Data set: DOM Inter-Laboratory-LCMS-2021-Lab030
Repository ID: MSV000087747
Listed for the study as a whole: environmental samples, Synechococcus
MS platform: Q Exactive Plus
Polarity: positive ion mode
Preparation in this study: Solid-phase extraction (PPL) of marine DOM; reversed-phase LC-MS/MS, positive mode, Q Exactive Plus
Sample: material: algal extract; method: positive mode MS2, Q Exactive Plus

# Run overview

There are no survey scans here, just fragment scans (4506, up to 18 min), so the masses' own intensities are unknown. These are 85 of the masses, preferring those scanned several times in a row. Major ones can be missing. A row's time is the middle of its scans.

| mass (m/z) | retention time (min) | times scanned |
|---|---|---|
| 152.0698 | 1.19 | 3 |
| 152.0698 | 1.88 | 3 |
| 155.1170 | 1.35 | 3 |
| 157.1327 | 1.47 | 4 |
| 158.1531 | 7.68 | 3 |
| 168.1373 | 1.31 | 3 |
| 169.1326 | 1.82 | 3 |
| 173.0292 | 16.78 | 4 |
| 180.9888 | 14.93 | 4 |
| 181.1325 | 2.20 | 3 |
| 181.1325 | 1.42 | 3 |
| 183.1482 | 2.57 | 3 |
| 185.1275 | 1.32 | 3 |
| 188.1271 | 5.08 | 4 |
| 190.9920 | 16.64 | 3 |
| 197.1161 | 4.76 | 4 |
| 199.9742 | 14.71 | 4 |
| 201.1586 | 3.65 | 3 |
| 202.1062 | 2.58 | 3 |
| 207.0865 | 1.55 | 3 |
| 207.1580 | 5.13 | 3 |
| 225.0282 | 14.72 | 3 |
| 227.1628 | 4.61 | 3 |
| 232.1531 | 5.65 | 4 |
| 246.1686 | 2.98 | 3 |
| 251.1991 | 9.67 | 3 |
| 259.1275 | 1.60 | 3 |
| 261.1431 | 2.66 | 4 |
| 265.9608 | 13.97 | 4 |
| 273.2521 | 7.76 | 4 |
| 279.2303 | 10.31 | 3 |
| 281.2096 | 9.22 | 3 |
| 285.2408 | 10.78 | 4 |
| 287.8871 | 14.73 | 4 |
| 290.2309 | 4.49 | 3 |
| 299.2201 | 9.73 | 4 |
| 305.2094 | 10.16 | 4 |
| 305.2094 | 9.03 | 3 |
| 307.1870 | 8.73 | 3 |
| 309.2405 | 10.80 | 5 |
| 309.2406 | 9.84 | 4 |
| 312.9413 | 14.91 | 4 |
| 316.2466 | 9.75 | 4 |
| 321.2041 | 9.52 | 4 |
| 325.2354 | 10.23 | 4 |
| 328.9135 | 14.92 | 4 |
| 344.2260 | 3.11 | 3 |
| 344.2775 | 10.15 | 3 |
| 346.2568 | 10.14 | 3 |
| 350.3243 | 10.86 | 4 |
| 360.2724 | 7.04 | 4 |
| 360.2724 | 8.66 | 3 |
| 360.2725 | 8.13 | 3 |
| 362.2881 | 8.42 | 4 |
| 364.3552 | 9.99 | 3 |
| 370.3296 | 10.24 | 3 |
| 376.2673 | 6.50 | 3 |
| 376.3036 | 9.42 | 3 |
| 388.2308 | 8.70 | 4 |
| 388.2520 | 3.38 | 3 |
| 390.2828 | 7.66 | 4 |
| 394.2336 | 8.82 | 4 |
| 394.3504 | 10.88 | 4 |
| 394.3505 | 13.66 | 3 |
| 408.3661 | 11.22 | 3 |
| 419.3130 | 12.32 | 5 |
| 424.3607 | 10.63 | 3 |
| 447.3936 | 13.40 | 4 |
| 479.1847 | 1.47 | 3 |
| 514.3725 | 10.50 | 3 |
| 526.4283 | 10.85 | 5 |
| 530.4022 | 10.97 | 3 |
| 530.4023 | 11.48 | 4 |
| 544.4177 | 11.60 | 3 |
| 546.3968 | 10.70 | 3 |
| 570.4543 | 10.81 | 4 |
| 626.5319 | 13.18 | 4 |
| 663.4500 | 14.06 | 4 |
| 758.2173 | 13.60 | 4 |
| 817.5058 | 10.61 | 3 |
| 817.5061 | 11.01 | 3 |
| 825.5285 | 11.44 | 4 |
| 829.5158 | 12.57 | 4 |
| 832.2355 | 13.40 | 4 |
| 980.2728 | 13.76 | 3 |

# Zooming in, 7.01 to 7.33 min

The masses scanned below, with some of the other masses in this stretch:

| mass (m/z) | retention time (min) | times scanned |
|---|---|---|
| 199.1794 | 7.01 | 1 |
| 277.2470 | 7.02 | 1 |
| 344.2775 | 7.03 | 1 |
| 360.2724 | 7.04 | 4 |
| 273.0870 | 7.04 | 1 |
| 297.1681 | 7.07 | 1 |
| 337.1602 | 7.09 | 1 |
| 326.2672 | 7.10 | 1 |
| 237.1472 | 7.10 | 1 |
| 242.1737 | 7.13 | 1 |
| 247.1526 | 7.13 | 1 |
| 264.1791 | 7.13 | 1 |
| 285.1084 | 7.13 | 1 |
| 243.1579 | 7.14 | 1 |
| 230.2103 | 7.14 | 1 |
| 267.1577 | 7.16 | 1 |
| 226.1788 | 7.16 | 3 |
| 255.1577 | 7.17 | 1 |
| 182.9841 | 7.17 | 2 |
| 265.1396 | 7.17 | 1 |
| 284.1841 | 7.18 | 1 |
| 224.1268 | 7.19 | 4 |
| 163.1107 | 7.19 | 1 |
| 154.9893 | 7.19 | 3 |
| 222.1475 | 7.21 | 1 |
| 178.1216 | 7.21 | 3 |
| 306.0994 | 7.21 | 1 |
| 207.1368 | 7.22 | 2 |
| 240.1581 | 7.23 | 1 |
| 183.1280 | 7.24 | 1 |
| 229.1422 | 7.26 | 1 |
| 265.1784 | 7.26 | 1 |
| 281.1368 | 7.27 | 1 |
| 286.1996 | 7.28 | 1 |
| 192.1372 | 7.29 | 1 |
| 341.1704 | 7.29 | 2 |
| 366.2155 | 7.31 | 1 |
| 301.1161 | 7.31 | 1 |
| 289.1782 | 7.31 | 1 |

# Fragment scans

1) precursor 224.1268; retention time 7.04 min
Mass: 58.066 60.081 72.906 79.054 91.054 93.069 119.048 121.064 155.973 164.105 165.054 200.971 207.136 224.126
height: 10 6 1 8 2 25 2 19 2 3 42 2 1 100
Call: Composition C12H18NO3+; not identified further.
Peaks: 58.066 = C3H8N+; 60.081 = C3H10N+; 79.054 = C6H7+; 91.054 = C7H7+; 93.069 = C7H9+; 121.064 = C8H9O+; 164.105 = C10H14NO+; 165.054 = C9H9O3+; 224.126 = precursor

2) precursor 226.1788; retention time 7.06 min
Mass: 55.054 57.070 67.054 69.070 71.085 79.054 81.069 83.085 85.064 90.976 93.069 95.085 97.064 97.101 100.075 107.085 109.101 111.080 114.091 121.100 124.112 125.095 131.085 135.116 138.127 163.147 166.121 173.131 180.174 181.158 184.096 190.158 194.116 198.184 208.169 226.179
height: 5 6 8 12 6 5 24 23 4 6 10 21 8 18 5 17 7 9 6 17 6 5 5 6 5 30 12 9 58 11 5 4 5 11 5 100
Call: Composition C13H24NO2+; not identified further.
Peaks: 55.054 = C4H7+; 57.070 = C4H9+; 67.054 = C5H7+; 69.070 = C5H9+; 71.085 = C5H11+; 79.054 = C6H7+; 81.069 = C6H9+; 83.085 = C6H11+; 85.064 = C5H9O+; 93.069 = C7H9+; 95.085 = C7H11+; 97.064 = C6H9O+; 97.101 = C7H13+; 100.075 = C5H10NO+; 107.085 = C8H11+; 109.101 = C8H13+; 111.080 = C7H11O+; 114.091 = C6H12NO+; 121.100 = C9H13+; 124.112 = C8H14N+; 125.095 = C8H13O+; 131.085 = C10H11+; 135.116 = C10H15+; 138.127 = C9H16N+; 163.147 = C12H19+; 166.121 = C10H16NO+; 173.131 = C13H17+; 180.174 = C12H22N+; 181.158 = C12H21O+; 190.158 = C13H20N+; 198.184 = C12H24NO+; 208.169 = C13H22NO+; 226.179 = precursor

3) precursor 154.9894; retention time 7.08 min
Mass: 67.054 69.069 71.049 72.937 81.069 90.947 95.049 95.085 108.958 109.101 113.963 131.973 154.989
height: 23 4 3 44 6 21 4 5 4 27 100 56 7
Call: Reads as iron adduct ion (FeC4H7N2O+).

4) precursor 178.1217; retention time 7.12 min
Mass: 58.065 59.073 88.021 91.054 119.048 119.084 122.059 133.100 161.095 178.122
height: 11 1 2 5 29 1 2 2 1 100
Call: Composition C11H16NO+; not identified further.
Peaks: 58.065 = C3H8N+; 91.054 = C7H7+; 119.048 = C8H7O+; 122.059 = C7H8NO+; 133.100 = C10H13+; 178.122 = precursor
Ranked candidates for C11H16NO [M]+: (2-formylphenyl)methyl-trimethylazanium, C[N+](C)(C)Cc1ccccc1C=O: 16%; trimethyl(phenacyl)azanium, C[N+](C)(C)CC(=O)c1ccccc1: 9%; (3-formylphenyl)methyl-trimethylazanium, C[N+](C)(C)Cc1cccc(C=O)c1: 6%; none of these: 69%

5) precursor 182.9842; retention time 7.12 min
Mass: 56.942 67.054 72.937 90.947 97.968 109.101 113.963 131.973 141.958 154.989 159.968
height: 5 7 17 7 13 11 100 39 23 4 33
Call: Likely inorganic or metal-containing ion.

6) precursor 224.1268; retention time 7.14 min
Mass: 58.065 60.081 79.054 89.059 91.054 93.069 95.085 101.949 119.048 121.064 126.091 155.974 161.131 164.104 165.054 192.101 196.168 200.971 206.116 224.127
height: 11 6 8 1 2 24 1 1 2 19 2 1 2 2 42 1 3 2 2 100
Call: Composition C12H18NO3+; not identified further.
Peaks: 58.065 = C3H8N+; 60.081 = C3H10N+; 79.054 = C6H7+; 91.054 = C7H7+; 93.069 = C7H9+; 119.048 = C8H7O+; 121.064 = C8H9O+; 165.054 = C9H9O3+; 224.127 = precursor

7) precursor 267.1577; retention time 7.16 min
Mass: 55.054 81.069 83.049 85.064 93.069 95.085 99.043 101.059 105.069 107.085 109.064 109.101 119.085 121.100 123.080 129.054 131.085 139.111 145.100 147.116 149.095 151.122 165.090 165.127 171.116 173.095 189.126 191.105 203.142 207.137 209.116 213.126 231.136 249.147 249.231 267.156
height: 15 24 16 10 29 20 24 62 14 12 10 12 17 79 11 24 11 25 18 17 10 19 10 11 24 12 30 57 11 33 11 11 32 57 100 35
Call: Composition C15H23O4+; not identified further.
Peaks: 55.054 = C4H7+; 81.069 = C6H9+; 83.049 = C5H7O+; 85.064 = C5H9O+; 93.069 = C7H9+; 95.085 = C7H11+; 99.043 = C5H7O2+; 101.059 = C5H9O2+; 105.069 = C8H9+; 107.085 = C8H11+; 109.064 = C7H9O+; 109.101 = C8H13+; 119.085 = C9H11+; 121.100 = C9H13+; 123.080 = C8H11O+; 129.054 = C6H9O3+; 131.085 = C10H11+; 139.111 = C9H15O+; 145.100 = C11H13+; 147.116 = C11H15+; 149.095 = C10H13O+; 165.090 = C10H13O2+; 165.127 = C11H17O+; 171.116 = C13H15+; 173.095 = C12H13O+; 189.126 = C13H17O+; 191.105 = C12H15O2+; 203.142 = C14H19O+; 207.137 = C13H19O2+; 209.116 = C12H17O3+; 213.126 = C15H17O+; 231.136 = C15H19O2+; 249.147 = C15H21O3+; 267.156 = precursor

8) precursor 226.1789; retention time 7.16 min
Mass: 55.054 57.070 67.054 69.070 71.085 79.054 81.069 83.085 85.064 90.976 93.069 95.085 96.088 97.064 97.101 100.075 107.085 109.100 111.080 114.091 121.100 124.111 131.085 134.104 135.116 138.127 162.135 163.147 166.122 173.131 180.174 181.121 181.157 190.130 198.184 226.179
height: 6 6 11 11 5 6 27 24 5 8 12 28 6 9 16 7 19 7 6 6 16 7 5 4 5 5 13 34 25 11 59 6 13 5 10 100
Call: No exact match. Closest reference: FA 13:1;O2 ([M+H-H2O]+ 227.1642), shifted by -0.9840 (+HN -O). Ion formula C13H24NO2+. The scaffold is a hypothesis.
Peaks: 55.054 = C4H7+; 57.070 = C4H9+; 67.054 = C5H7+; 69.070 = C5H9+; 71.085 = C5H11+; 79.054 = C6H7+; 81.069 = C6H9+; 83.085 = C6H11+; 85.064 = C5H9O+; 93.069 = C7H9+; 95.085 = C7H11+; 97.064 = C6H9O+; 97.101 = C7H13+; 100.075 = C5H10NO+; 107.085 = C8H11+; 109.100 = C8H13+; 111.080 = C7H11O+; 114.091 = C6H12NO+; 121.100 = C9H13+; 124.111 = C8H14N+; 135.116 = C10H15+; 138.127 = C9H16N+; 163.147 = C12H19+; 180.174 = C12H22N+; 181.157 = C12H21O+; 226.179 = precursor

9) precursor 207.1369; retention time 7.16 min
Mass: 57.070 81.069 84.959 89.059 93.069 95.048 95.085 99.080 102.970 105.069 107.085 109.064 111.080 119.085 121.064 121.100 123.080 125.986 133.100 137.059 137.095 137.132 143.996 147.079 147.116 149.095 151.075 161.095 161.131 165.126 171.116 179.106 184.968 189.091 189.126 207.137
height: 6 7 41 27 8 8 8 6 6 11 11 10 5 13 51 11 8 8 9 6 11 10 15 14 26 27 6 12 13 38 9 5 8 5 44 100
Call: C13H19O2+; most likely C13H18O2 as [M+H]+. No structure assigned.
Peaks: 57.070 = C4H9+; 81.069 = C6H9+; 93.069 = C7H9+; 95.048 = C6H7O+; 95.085 = C7H11+; 99.080 = C6H11O+; 105.069 = C8H9+; 107.085 = C8H11+; 109.064 = C7H9O+; 111.080 = C7H11O+; 119.085 = C9H11+; 121.064 = C8H9O+; 121.100 = C9H13+; 123.080 = C8H11O+; 133.100 = C10H13+; 137.059 = C8H9O2+; 137.095 = C9H13O+; 137.132 = C10H17+; 147.079 = C10H11O+; 147.116 = C11H15+; 149.095 = C10H13O+; 151.075 = C9H11O2+; 161.095 = C11H13O+; 161.131 = C12H17+; 165.126 = C11H17O+; 171.116 = C13H15+; 179.106 = C11H15O2+; 189.126 = C13H17O+; 207.137 = precursor
Ranked candidates for C13H18O2 [M+H]+: 4-Oxo-b-ionone, CC(=O)C=CC1=C(C)C(=O)CCC1(C)C: 7%; CC1=CCC2(O1)C(C)=CC(=O)CC2(C)C: 6%; 3,5,5-trimethyl-4-[(E)-3-oxobut-1-enyl]cyclohex-3-en-1-one, CC(=O)C=CC1=C(C)CC(=O)CC1(C)C: 5%; none of these: 82%

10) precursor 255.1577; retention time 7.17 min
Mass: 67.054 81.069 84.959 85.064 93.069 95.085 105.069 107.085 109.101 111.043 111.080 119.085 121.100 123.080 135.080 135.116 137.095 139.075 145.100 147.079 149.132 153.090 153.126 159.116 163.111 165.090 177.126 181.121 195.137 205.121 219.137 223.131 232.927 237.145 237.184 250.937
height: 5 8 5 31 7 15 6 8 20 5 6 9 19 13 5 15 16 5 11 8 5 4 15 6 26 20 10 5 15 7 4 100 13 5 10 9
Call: C14H23O4+; most likely C14H22O4 as [M+H]+. No structure assigned.
Peaks: 67.054 = C5H7+; 81.069 = C6H9+; 85.064 = C5H9O+; 93.069 = C7H9+; 95.085 = C7H11+; 105.069 = C8H9+; 107.085 = C8H11+; 109.101 = C8H13+; 111.043 = C6H7O2+; 111.080 = C7H11O+; 119.085 = C9H11+; 121.100 = C9H13+; 123.080 = C8H11O+; 135.080 = C9H11O+; 135.116 = C10H15+; 137.095 = C9H13O+; 139.075 = C8H11O2+; 145.100 = C11H13+; 149.132 = C11H17+; 153.090 = C9H13O2+; 153.126 = C10H17O+; 159.116 = C12H15+; 163.111 = C11H15O+; 165.090 = C10H13O2+; 177.126 = C12H17O+; 181.121 = C11H17O2+; 195.137 = C12H19O2+; 205.121 = C13H17O2+; 219.137 = C14H19O2+; 223.131 = C13H19O3+

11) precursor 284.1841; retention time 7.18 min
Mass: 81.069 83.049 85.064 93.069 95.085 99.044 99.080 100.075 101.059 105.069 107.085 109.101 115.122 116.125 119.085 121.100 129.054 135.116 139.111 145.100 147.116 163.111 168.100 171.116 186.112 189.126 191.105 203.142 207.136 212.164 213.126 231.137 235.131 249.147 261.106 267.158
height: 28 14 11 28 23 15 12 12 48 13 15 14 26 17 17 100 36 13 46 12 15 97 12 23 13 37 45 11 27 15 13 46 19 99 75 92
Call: C15H26NO4+; most likely C15H22O4 as [M+NH4]+. No structure assigned.
Peaks: 81.069 = C6H9+; 83.049 = C5H7O+; 85.064 = C5H9O+; 93.069 = C7H9+; 95.085 = C7H11+; 99.044 = C5H7O2+; 99.080 = C6H11O+; 101.059 = C5H9O2+; 105.069 = C8H9+; 107.085 = C8H11+; 109.101 = C8H13+; 119.085 = C9H11+; 121.100 = C9H13+; 129.054 = C6H9O3+; 135.116 = C10H15+; 139.111 = C9H15O+; 145.100 = C11H13+; 147.116 = C11H15+; 163.111 = C11H15O+; 168.100 = C9H14NO2+; 171.116 = C13H15+; 186.112 = C9H16NO3+; 189.126 = C13H17O+; 191.105 = C12H15O2+; 203.142 = C14H19O+; 207.136 = C13H19O2+; 212.164 = C12H22NO2+; 213.126 = C15H17O+; 231.137 = C15H19O2+; 235.131 = C14H19O3+; 249.147 = C15H21O3+; 267.158 = C15H23O4+

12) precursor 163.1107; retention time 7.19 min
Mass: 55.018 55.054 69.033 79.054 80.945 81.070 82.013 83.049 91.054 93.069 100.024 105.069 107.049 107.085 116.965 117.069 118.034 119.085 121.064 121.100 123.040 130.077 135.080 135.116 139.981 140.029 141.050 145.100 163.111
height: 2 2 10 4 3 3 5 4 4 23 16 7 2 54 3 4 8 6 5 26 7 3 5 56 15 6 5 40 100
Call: Composition C11H15O+; not identified further.
Peaks: 69.033 = C4H5O+; 79.054 = C6H7+; 81.070 = C6H9+; 83.049 = C5H7O+; 91.054 = C7H7+; 93.069 = C7H9+; 105.069 = C8H9+; 107.085 = C8H11+; 117.069 = C9H9+; 119.085 = C9H11+; 121.064 = C8H9O+; 121.100 = C9H13+; 135.080 = C9H11O+; 135.116 = C10H15+; 145.100 = C11H13+; 163.111 = precursor

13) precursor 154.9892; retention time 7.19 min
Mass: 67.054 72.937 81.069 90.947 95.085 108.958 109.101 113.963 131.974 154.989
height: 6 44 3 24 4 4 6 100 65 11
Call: Likely inorganic or metal-containing ion.

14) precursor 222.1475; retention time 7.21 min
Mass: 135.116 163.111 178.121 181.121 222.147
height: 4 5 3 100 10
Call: Ion formula probably C13H20NO2+.
Peaks: 135.116 = C10H15+; 163.111 = C11H15O+; 181.121 = C11H17O2+; 222.147 = precursor

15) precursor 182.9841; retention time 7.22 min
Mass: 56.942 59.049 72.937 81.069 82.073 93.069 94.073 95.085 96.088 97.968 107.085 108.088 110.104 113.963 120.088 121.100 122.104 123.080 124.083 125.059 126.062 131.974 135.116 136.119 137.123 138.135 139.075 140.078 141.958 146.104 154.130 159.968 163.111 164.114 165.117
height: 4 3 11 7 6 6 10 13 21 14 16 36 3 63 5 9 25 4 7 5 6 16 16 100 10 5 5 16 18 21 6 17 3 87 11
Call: Likely inorganic or metal-containing ion. A better scan would help confirm this.

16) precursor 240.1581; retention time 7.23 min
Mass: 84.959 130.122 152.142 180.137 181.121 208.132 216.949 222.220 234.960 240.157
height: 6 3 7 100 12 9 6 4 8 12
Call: Composition C13H22NO3+; not identified further. Likely class: Carboxylic acids and derivatives.
Peaks: 152.142 = C10H18N+; 180.137 = C11H18NO+; 181.121 = C11H17O2+; 208.132 = C12H18NO2+; 240.157 = precursor

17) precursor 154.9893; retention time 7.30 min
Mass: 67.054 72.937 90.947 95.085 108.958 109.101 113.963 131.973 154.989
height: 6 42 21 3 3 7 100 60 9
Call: Likely inorganic or metal-containing ion.

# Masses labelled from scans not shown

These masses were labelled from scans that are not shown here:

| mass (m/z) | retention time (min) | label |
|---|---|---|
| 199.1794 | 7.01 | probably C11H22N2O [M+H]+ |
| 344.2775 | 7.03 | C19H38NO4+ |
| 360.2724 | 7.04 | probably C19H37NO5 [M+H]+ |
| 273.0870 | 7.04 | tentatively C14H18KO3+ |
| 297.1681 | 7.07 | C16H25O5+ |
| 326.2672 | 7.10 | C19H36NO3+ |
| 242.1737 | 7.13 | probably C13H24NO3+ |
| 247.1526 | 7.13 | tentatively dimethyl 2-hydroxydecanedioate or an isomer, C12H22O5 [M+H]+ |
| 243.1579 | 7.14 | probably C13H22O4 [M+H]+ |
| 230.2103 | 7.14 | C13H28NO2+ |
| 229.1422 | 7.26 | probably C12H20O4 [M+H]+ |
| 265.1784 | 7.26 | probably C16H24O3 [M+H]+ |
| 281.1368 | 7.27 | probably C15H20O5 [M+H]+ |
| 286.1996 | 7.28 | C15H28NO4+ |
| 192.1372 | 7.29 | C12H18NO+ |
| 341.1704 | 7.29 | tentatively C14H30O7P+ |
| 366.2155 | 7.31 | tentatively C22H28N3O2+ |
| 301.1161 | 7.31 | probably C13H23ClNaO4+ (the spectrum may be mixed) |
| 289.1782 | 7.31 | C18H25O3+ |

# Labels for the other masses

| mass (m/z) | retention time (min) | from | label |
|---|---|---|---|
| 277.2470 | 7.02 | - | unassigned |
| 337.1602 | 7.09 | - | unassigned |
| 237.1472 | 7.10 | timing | probably [M+H-H2O]+ of the molecule that gives 255.1577 (C14H22O4) |
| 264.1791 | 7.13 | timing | probably [M+NH4]+ of the molecule that gives 247.1526 (tentatively dimethyl 2-hydroxydecanedioate or an isomer) |
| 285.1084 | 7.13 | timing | probably [M+K]+ of the molecule that gives 247.1526 (tentatively dimethyl 2-hydroxydecanedioate or an isomer) |
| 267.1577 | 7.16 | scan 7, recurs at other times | C15H23O4+ (perhaps background, or a peak's tail) |
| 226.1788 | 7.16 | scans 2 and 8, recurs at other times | C13H24NO2+ (perhaps background, or a peak's tail) |
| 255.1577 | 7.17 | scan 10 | probably C14H22O4 [M+H]+ |
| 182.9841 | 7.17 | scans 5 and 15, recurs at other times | probably an inorganic or metal-containing ion (perhaps background, or a peak's tail) |
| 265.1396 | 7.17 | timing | probably [M+Na]+ of the molecule that gives 243.1579 (C13H22O4) |
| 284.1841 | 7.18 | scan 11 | probably C15H22O4 [M+NH4]+ |
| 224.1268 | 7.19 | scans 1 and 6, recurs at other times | C12H18NO3+ (perhaps background, or a peak's tail) |
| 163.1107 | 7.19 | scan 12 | C11H15O+ |
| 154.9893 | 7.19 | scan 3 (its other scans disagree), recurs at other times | probably an iron adduct ion (perhaps background, or a peak's tail) |
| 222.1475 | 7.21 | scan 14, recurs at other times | tentatively C13H20NO2+ (perhaps background, or a peak's tail) |
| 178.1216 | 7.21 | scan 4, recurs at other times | C11H16NO+ (perhaps background, or a peak's tail) |
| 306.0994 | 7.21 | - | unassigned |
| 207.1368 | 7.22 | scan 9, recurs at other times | probably C13H18O2 [M+H]+ (perhaps background, or a peak's tail) |
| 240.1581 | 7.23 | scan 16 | C13H22NO3+ |
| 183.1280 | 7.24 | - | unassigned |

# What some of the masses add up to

- At 7.13 min, 3 masses probably come from one molecule, tentatively dimethyl 2-hydroxydecanedioate or an isomer (C12H22O5): 247.1526 [M+H]+, 264.1791 [M+NH4]+ and 285.1084 [M+K]+.
- At 7.14 min, 2 masses probably come from one molecule, C13H22O4: 243.1579 [M+H]+ and 265.1396 [M+Na]+.
- At 7.17 min, 2 masses probably come from one molecule, C14H22O4: 255.1577 [M+H]+ and 237.1472 [M+H-H2O]+.